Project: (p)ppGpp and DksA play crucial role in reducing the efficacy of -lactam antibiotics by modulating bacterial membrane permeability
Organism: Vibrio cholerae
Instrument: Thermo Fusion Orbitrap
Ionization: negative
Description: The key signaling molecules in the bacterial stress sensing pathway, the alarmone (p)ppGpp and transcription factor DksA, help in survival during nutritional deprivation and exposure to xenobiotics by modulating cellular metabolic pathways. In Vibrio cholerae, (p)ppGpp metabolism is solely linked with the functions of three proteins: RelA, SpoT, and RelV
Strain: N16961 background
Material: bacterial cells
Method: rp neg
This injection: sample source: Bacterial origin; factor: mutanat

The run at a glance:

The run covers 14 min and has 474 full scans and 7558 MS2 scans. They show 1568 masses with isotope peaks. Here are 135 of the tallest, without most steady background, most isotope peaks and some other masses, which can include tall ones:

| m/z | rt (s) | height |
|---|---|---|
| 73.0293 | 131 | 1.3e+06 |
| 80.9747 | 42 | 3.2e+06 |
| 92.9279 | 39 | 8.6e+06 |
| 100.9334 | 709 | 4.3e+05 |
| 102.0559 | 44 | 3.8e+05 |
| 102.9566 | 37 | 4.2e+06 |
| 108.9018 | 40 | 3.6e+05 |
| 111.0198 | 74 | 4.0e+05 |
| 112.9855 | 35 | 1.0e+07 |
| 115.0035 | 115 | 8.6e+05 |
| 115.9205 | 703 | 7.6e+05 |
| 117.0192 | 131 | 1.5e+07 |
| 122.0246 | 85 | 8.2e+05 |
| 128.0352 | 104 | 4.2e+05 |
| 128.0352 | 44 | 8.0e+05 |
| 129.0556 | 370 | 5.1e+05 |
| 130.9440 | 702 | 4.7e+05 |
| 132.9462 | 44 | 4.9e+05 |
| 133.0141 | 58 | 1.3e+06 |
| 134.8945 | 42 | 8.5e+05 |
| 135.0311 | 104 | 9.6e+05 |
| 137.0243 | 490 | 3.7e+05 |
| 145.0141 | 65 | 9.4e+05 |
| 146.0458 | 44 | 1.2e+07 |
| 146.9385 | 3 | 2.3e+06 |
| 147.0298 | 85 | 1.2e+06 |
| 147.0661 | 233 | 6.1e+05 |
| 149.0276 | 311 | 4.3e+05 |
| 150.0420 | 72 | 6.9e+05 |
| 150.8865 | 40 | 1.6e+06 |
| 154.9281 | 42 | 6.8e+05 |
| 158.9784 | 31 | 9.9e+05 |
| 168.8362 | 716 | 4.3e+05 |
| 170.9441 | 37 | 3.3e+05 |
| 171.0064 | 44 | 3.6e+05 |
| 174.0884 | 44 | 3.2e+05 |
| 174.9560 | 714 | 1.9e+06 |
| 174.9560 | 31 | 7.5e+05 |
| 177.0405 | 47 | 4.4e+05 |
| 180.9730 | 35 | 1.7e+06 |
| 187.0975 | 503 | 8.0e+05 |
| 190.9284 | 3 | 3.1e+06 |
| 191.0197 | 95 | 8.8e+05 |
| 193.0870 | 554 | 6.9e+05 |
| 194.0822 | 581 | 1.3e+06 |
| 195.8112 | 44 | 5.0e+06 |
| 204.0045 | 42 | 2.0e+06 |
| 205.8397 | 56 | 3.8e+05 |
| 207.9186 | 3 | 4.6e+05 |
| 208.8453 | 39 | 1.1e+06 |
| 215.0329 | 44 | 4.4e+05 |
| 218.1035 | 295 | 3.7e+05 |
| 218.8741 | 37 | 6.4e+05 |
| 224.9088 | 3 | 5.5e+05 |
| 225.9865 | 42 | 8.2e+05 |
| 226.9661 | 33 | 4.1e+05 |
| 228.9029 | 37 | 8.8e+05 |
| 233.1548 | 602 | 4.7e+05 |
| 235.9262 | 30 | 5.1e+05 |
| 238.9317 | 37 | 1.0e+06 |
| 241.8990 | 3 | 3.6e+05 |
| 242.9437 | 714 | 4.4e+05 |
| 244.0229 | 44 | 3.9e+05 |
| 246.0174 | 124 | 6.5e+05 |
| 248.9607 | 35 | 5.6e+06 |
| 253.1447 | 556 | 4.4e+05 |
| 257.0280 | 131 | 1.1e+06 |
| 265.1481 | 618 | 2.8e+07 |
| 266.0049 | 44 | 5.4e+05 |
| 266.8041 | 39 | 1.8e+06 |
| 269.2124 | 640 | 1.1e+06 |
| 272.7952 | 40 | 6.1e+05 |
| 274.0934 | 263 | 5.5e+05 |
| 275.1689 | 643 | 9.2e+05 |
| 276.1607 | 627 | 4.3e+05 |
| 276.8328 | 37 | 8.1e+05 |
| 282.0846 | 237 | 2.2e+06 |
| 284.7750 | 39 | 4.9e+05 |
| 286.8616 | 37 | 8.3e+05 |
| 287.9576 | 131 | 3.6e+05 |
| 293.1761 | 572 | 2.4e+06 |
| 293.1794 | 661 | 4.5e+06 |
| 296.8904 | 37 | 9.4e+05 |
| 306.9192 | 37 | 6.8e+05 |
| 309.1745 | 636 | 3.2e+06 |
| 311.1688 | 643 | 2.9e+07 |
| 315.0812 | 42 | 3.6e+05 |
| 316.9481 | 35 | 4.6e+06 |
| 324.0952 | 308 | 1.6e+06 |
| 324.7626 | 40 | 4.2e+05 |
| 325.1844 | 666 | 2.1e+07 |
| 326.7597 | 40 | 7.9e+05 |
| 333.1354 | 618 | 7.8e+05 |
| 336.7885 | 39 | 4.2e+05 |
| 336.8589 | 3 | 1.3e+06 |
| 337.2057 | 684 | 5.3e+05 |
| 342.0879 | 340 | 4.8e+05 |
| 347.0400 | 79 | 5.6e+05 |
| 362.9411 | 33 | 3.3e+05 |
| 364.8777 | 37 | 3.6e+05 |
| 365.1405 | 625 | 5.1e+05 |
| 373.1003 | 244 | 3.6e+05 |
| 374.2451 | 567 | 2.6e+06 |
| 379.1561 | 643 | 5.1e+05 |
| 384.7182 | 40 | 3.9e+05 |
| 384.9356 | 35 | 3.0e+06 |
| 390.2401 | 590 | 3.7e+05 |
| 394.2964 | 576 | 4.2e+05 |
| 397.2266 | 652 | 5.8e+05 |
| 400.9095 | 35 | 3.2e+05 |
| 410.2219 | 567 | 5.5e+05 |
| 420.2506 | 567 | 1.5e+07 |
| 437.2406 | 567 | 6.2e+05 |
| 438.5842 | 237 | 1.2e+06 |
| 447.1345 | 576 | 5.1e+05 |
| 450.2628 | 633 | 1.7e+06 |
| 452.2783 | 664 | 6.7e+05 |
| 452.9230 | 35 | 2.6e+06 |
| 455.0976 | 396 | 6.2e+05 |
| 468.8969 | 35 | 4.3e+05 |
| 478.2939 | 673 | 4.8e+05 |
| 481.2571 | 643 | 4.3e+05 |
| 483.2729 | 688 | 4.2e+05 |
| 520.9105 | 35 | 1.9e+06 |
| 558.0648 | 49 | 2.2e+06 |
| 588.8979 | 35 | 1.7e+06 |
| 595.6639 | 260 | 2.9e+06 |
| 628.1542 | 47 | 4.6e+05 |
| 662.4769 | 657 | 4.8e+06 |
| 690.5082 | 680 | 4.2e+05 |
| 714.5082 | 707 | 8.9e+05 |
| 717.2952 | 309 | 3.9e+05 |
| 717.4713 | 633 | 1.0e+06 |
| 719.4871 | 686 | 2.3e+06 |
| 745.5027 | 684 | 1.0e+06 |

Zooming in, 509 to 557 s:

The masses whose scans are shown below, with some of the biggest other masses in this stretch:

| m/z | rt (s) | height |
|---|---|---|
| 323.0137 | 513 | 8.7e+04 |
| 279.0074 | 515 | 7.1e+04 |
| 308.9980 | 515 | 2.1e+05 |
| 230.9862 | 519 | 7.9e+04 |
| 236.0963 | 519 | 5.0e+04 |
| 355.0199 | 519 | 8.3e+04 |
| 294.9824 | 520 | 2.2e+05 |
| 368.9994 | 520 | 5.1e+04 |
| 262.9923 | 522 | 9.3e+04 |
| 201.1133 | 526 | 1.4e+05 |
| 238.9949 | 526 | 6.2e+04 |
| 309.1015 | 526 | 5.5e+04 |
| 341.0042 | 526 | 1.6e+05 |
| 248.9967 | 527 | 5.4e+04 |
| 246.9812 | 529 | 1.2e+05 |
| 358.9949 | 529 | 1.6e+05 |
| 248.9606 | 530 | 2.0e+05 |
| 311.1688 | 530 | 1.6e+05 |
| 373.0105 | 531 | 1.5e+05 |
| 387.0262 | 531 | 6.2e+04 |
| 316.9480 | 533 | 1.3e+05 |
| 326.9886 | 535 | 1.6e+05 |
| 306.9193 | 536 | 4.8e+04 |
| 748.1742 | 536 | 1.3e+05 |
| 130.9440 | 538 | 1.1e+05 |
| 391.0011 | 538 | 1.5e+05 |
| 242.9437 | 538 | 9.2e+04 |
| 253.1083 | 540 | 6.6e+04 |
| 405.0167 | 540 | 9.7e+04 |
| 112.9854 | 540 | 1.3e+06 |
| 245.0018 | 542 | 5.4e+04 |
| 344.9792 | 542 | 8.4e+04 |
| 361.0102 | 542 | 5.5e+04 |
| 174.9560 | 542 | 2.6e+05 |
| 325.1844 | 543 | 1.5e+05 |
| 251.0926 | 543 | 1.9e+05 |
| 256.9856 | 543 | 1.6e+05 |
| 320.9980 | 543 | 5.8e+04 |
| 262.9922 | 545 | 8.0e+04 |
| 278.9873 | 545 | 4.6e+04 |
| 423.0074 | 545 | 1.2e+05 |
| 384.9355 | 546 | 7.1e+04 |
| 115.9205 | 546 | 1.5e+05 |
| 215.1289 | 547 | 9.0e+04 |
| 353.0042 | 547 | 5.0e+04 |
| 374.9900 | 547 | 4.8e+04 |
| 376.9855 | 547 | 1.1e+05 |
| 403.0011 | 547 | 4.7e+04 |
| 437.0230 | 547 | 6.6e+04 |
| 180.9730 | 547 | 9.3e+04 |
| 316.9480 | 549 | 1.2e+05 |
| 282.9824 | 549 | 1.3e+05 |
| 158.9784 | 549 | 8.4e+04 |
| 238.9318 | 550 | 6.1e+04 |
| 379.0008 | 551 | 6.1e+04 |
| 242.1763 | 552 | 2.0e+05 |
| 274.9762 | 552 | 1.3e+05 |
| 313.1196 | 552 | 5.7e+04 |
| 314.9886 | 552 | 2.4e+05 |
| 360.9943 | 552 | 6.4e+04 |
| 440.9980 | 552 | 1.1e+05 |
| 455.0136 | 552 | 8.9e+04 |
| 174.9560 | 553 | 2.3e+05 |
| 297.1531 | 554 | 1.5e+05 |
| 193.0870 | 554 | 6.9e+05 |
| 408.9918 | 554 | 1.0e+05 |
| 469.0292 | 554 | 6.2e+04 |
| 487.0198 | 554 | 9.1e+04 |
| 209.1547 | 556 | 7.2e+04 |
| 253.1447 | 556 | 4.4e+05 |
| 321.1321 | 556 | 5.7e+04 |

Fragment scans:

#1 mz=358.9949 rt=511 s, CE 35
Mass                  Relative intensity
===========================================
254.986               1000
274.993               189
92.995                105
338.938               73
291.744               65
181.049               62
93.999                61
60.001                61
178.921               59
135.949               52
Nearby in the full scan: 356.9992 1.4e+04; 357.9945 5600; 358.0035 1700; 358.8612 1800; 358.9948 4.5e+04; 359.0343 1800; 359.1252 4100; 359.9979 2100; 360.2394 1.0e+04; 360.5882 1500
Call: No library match. Candidate ion formulas, none certain: C15H7ClF3O5-, score 0.22.

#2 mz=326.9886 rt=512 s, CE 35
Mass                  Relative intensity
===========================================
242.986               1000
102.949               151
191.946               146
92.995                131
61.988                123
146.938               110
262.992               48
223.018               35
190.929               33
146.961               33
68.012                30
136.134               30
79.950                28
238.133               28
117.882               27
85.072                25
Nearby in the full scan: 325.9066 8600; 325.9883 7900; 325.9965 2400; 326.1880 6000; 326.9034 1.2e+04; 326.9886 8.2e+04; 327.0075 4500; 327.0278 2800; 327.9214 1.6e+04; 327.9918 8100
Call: Likely inorganic or metal-containing ion.

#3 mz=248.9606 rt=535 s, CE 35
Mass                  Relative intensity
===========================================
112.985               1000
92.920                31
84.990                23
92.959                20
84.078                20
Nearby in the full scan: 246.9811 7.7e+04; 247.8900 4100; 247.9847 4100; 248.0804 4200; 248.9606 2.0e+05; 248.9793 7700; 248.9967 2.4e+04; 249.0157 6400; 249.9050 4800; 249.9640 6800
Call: Likely inorganic or metal-containing ion.

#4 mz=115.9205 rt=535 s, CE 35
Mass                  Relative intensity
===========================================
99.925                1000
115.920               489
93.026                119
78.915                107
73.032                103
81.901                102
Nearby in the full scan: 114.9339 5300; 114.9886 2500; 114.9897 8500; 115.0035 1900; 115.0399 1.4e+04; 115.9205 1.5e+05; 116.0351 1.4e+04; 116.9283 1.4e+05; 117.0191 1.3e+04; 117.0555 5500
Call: Likely inorganic or metal-containing ion.

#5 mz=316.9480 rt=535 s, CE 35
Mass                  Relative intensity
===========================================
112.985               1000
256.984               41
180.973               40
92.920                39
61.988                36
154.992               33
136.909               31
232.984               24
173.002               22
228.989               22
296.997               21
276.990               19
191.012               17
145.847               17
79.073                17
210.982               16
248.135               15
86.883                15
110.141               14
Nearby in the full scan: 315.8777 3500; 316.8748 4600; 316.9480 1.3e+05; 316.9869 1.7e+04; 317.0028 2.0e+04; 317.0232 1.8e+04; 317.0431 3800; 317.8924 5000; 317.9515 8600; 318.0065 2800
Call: Likely inorganic or metal-containing ion.

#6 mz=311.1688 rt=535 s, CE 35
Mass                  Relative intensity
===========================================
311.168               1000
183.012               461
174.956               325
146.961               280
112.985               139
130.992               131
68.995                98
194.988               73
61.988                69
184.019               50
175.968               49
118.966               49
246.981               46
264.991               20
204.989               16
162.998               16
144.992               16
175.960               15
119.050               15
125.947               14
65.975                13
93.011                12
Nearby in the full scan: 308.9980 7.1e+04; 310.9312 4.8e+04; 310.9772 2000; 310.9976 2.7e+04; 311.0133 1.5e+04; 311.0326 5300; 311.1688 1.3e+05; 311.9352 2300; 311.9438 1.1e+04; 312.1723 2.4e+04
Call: Best ion formula, uncertain: C17H27O3S-. The call may need more than this one scan.

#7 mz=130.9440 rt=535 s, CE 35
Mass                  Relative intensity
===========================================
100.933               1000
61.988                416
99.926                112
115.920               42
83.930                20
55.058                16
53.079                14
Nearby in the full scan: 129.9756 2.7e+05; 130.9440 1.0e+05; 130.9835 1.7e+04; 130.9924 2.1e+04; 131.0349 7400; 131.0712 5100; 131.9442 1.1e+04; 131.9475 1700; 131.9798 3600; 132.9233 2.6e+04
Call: Likely inorganic or metal-containing ion.

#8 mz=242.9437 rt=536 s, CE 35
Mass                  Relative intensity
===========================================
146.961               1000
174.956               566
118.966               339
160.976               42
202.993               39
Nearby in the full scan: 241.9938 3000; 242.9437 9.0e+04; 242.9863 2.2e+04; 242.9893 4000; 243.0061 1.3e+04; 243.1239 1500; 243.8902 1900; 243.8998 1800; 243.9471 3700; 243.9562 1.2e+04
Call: Likely inorganic or metal-containing ion. This scan alone may not settle the call.

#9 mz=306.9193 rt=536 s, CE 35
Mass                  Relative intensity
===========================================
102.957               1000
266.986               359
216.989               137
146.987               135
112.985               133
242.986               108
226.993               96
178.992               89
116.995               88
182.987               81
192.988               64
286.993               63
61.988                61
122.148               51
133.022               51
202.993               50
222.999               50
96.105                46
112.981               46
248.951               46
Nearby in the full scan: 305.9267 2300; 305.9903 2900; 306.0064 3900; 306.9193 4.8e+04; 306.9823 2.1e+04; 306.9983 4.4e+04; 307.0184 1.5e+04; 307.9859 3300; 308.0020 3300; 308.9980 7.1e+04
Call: Reads as salt cluster ion (C4H4O8ClNa4-). The spectrum may be mixed.

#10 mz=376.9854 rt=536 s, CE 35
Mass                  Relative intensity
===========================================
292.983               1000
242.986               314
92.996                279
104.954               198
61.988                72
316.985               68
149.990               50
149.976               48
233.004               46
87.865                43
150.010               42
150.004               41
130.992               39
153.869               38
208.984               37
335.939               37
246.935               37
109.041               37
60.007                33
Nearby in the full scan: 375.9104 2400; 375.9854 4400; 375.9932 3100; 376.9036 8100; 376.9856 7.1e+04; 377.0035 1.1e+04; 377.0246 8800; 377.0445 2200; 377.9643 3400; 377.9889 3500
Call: Likely inorganic or metal-containing ion.

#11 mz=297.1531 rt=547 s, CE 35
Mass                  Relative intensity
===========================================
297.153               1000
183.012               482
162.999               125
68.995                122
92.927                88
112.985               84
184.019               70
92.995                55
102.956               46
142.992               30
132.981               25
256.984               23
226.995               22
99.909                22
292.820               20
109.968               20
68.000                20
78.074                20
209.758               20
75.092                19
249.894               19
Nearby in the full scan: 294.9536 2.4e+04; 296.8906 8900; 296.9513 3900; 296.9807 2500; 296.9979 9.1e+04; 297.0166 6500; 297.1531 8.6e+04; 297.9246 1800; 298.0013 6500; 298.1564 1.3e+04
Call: Ion C16H25O3S-, likely [M-H]- of C16H26O3S; structure open. Likely class: Benzene and substituted derivatives. This scan alone may not settle the call. The spectrum may be mixed.
Annotated peaks:
- 183.012 C8H7O3S-
- 184.019 C8H8O3S-•
- 297.153 C16H25O3S- (precursor)

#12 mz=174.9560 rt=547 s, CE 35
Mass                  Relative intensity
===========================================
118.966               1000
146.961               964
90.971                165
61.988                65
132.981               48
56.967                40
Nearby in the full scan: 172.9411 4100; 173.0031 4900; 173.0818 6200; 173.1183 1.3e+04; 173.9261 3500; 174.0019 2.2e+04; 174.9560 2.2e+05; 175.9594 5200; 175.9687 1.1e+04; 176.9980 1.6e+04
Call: Reads as calcium adduct ion (CaC3H3O6-).

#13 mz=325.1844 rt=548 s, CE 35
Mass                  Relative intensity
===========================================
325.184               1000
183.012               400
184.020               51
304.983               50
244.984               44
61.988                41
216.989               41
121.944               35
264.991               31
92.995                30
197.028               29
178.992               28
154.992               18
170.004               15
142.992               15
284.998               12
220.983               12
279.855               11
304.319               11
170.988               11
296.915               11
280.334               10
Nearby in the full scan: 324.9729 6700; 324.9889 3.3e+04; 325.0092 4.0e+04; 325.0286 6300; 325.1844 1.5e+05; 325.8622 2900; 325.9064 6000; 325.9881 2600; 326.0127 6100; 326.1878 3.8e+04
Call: Ion formula C18H29O3S-; adduct and structure open. This scan alone may not settle the call.
Annotated peaks:
- 183.012 C8H7O3S-
- 184.020 C8H8O3S-•
- 197.028 C9H9O3S-
- 325.184 C18H29O3S- (precursor)

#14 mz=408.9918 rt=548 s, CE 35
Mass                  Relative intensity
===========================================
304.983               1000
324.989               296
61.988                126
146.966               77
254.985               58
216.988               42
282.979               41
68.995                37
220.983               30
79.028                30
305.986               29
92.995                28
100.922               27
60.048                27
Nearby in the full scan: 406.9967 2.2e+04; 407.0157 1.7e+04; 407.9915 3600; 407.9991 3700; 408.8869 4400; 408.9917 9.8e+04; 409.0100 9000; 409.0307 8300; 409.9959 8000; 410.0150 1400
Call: Likely inorganic or metal-containing ion.

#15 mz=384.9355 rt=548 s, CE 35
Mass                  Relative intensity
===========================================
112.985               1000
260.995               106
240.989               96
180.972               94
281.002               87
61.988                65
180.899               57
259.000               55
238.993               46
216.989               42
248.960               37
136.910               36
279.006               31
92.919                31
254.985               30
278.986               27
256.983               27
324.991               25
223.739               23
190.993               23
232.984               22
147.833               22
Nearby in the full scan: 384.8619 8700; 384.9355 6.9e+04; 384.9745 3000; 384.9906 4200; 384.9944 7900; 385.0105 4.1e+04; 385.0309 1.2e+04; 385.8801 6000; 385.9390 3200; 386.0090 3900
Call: Reads as salt cluster ion (C6O6F9Na2-). The spectrum may be mixed.

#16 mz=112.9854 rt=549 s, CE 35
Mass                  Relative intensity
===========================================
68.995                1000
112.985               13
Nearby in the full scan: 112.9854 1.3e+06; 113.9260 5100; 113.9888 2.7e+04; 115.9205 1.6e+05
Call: [M-H]- of C2HF3O2, probably Trifluoroacetic acid, O=C(O)C(F)(F)F. Likely class: Carboxylic acids and derivatives. This scan alone may not settle the call.
Annotated peaks:
- 68.995 CF3-
- 112.985 C2F3O2- (precursor)
Ranked candidates for C2HF3O2 [M-H]-:
- Trifluoroacetic acid, O=C(O)C(F)(F)F, p=0.77
- not listed, p=0.23

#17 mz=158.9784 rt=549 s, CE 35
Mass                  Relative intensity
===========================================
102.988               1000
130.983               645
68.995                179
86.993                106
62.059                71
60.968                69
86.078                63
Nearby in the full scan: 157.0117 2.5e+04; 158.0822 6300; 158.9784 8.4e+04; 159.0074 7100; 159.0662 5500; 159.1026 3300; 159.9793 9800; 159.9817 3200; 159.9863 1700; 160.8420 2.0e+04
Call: Reads as magnesium adduct ion (MgC3H3O6-).

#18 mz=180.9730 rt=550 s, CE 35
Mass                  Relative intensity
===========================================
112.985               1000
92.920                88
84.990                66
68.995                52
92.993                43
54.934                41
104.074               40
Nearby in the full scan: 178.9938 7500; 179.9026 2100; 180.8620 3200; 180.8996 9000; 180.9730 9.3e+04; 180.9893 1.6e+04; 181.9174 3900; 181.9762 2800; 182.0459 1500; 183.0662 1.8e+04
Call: Tentatively Trifluoroacetic acid, O=C(O)C(F)(F)F (C2HF3O2, [M-H+HCOONa]-). This ion alone may not settle the call.
Annotated peaks:
- 68.995 CF3-
- 84.990 CF3O-
- 112.985 C2F3O2-

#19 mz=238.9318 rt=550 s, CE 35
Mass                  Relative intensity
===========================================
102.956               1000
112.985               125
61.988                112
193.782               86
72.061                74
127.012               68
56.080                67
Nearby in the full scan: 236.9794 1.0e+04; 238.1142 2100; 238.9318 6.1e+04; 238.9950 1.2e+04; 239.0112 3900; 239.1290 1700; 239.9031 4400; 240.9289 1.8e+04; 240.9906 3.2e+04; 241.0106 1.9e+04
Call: Reads as salt cluster ion (C3H3O6ClNa3-). This scan alone may not settle the call.

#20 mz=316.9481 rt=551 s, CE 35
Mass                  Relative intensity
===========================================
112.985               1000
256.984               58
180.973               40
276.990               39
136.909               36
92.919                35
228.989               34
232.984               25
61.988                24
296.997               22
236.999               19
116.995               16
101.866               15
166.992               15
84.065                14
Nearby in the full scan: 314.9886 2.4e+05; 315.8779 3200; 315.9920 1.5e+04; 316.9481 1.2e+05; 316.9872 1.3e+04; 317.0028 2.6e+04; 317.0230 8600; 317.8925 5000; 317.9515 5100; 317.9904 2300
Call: Likely inorganic or metal-containing ion.

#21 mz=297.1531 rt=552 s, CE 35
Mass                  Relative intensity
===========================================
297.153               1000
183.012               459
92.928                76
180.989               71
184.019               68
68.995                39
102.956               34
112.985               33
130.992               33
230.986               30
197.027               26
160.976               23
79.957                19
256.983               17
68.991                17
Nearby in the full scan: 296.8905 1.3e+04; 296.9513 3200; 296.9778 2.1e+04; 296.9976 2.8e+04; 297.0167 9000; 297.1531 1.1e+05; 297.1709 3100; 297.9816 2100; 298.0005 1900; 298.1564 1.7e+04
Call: Ion C16H25O3S-, likely [M-H]- of C16H26O3S; structure open. This scan alone may not settle the call.
Annotated peaks:
- 183.012 C8H7O3S-
- 184.019 C8H8O3S-•
- 197.027 C9H9O3S-
- 297.153 C16H25O3S- (precursor)

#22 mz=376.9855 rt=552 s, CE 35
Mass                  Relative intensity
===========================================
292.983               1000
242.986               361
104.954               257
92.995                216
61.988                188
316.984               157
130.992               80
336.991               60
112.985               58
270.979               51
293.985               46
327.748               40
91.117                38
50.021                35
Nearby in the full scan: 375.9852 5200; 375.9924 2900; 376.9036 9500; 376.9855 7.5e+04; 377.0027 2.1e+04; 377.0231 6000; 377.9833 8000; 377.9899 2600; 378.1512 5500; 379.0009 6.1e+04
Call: Likely inorganic or metal-containing ion.

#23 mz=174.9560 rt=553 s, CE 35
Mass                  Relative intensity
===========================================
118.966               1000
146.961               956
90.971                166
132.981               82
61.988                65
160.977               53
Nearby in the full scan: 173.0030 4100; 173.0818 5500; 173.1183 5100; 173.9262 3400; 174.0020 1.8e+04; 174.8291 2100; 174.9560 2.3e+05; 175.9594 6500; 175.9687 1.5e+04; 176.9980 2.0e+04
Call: Reads as calcium adduct ion (CaC3H3O6-).

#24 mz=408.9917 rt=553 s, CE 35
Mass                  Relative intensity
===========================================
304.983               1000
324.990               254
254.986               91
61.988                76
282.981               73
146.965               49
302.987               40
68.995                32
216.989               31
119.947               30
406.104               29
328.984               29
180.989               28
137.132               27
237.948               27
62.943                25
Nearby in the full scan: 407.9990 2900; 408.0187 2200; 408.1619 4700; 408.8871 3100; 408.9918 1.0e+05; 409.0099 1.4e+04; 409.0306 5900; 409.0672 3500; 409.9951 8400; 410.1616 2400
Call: Likely inorganic or metal-containing ion.

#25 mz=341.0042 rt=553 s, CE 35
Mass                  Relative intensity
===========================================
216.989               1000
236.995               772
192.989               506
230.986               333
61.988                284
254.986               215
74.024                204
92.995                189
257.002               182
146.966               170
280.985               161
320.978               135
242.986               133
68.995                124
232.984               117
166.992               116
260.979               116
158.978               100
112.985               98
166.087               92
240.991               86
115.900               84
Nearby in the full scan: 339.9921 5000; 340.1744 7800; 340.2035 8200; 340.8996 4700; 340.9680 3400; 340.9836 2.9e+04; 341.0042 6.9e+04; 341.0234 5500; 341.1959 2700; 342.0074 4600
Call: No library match. Formula: undetermined.

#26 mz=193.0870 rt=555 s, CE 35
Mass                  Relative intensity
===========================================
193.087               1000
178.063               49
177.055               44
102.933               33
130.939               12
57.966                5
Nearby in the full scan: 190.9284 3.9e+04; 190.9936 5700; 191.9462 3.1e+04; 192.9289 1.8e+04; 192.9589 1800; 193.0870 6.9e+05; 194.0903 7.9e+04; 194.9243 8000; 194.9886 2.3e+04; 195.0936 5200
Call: Ion C11H13O3-, likely [M-H]- of C11H14O3; structure open.
Annotated peaks:
- 177.055 C10H9O3-
- 178.063 C10H10O3-•
- 193.087 C11H13O3- (precursor)

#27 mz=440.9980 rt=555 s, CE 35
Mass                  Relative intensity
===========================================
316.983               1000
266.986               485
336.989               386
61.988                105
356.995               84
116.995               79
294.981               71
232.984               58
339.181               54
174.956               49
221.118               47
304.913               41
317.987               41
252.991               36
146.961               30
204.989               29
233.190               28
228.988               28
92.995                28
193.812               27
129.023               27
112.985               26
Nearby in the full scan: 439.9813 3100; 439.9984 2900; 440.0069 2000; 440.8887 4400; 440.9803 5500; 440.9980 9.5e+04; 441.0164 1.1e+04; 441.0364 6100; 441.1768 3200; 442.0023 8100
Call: Likely inorganic or metal-containing ion.

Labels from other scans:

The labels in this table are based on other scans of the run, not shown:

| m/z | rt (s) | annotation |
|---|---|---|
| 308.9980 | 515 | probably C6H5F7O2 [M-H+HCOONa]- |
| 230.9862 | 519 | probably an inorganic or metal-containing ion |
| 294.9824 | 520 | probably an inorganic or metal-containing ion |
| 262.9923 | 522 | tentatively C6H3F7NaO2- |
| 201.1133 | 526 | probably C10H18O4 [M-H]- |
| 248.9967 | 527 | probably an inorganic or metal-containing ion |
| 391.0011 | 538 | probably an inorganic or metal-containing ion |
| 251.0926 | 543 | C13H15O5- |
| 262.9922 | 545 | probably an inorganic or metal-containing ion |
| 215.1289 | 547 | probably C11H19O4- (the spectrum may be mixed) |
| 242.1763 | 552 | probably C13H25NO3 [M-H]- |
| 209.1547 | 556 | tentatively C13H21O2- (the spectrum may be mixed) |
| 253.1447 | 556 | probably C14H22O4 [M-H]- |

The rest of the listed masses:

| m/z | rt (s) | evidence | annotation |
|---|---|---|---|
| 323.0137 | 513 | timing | probably [M-H+CH3COONa]- of the molecule that gives 308.9980 (C6H5F7O2) |
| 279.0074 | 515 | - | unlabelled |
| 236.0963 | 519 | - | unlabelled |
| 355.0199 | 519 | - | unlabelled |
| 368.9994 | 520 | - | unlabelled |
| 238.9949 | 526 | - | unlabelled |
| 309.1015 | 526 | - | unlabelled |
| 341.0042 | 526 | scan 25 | unlabelled |
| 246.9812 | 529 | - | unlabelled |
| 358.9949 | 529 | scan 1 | unlabelled |
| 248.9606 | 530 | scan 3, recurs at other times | probably an inorganic or metal-containing ion (perhaps background, or a peak's tail) |
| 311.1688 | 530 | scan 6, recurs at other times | tentatively C17H27O3S- (perhaps background, or a peak's tail) |
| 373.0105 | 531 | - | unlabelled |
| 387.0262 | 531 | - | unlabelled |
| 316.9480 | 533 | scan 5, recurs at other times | probably an inorganic or metal-containing ion (perhaps background, or a peak's tail) |
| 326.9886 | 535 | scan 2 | probably an inorganic or metal-containing ion |
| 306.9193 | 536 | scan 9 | probably a salt cluster ion |
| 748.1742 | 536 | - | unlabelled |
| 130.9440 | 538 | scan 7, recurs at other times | probably an inorganic or metal-containing ion (perhaps background, or a peak's tail) |
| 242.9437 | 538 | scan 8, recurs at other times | probably an inorganic or metal-containing ion (perhaps background, or a peak's tail) |
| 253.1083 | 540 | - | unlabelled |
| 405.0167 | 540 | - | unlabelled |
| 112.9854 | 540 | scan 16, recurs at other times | likely Trifluoroacetic acid, C2HF3O2 [M-H]-, usually a lab contaminant (perhaps background, or a peak's tail) |
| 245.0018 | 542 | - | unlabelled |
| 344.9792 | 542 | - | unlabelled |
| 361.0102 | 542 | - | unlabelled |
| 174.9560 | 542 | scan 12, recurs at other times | probably a calcium adduct ion (perhaps background, or a peak's tail) |
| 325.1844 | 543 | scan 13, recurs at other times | probably C18H29O3S- (perhaps background, or a peak's tail) |
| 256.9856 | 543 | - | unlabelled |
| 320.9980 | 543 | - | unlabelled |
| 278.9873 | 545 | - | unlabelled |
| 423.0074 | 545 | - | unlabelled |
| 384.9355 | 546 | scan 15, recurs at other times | probably a salt cluster ion (perhaps background, or a peak's tail) |
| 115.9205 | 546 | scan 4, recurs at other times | probably an inorganic or metal-containing ion (perhaps background, or a peak's tail) |
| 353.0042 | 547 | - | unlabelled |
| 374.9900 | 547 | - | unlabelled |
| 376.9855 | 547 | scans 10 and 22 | probably an inorganic or metal-containing ion |
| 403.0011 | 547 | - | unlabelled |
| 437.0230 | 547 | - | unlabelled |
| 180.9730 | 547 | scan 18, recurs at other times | tentatively Trifluoroacetic acid, C2HF3O2 [M-H+HCOONa]-, usually a lab contaminant (perhaps background, or a peak's tail) |
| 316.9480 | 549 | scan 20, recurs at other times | probably an inorganic or metal-containing ion (perhaps background, or a peak's tail) |
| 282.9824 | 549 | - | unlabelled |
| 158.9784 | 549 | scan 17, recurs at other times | probably a magnesium adduct ion (perhaps background, or a peak's tail) |
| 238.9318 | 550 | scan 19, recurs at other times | probably a salt cluster ion (perhaps background, or a peak's tail) |
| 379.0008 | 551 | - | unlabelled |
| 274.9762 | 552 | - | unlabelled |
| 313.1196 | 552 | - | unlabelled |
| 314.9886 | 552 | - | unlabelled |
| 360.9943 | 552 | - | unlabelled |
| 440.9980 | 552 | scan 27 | probably an inorganic or metal-containing ion |
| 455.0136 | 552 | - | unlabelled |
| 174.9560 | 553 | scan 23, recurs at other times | probably a calcium adduct ion (perhaps background, or a peak's tail) |
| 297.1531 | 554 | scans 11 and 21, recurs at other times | probably C16H26O3S [M-H]- (the spectrum may be mixed) (perhaps background, or a peak's tail) |
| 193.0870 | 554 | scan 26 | probably C11H14O3 [M-H]- |
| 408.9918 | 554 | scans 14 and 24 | probably an inorganic or metal-containing ion |
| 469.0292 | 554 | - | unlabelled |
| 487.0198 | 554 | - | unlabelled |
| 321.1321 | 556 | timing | probably [M-H+HCOONa]- of the molecule that gives 253.1447 (C14H22O4) |

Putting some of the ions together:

- At 515 s, 2 masses probably come from one molecule, C6H5F7O2: 308.9980 [M-H+HCOONa]- and 323.0137 [M-H+CH3COONa]-.
- At 556 s, 2 masses probably come from one molecule, C14H22O4: 253.1447 [M-H]- and 321.1321 [M-H+HCOONa]-.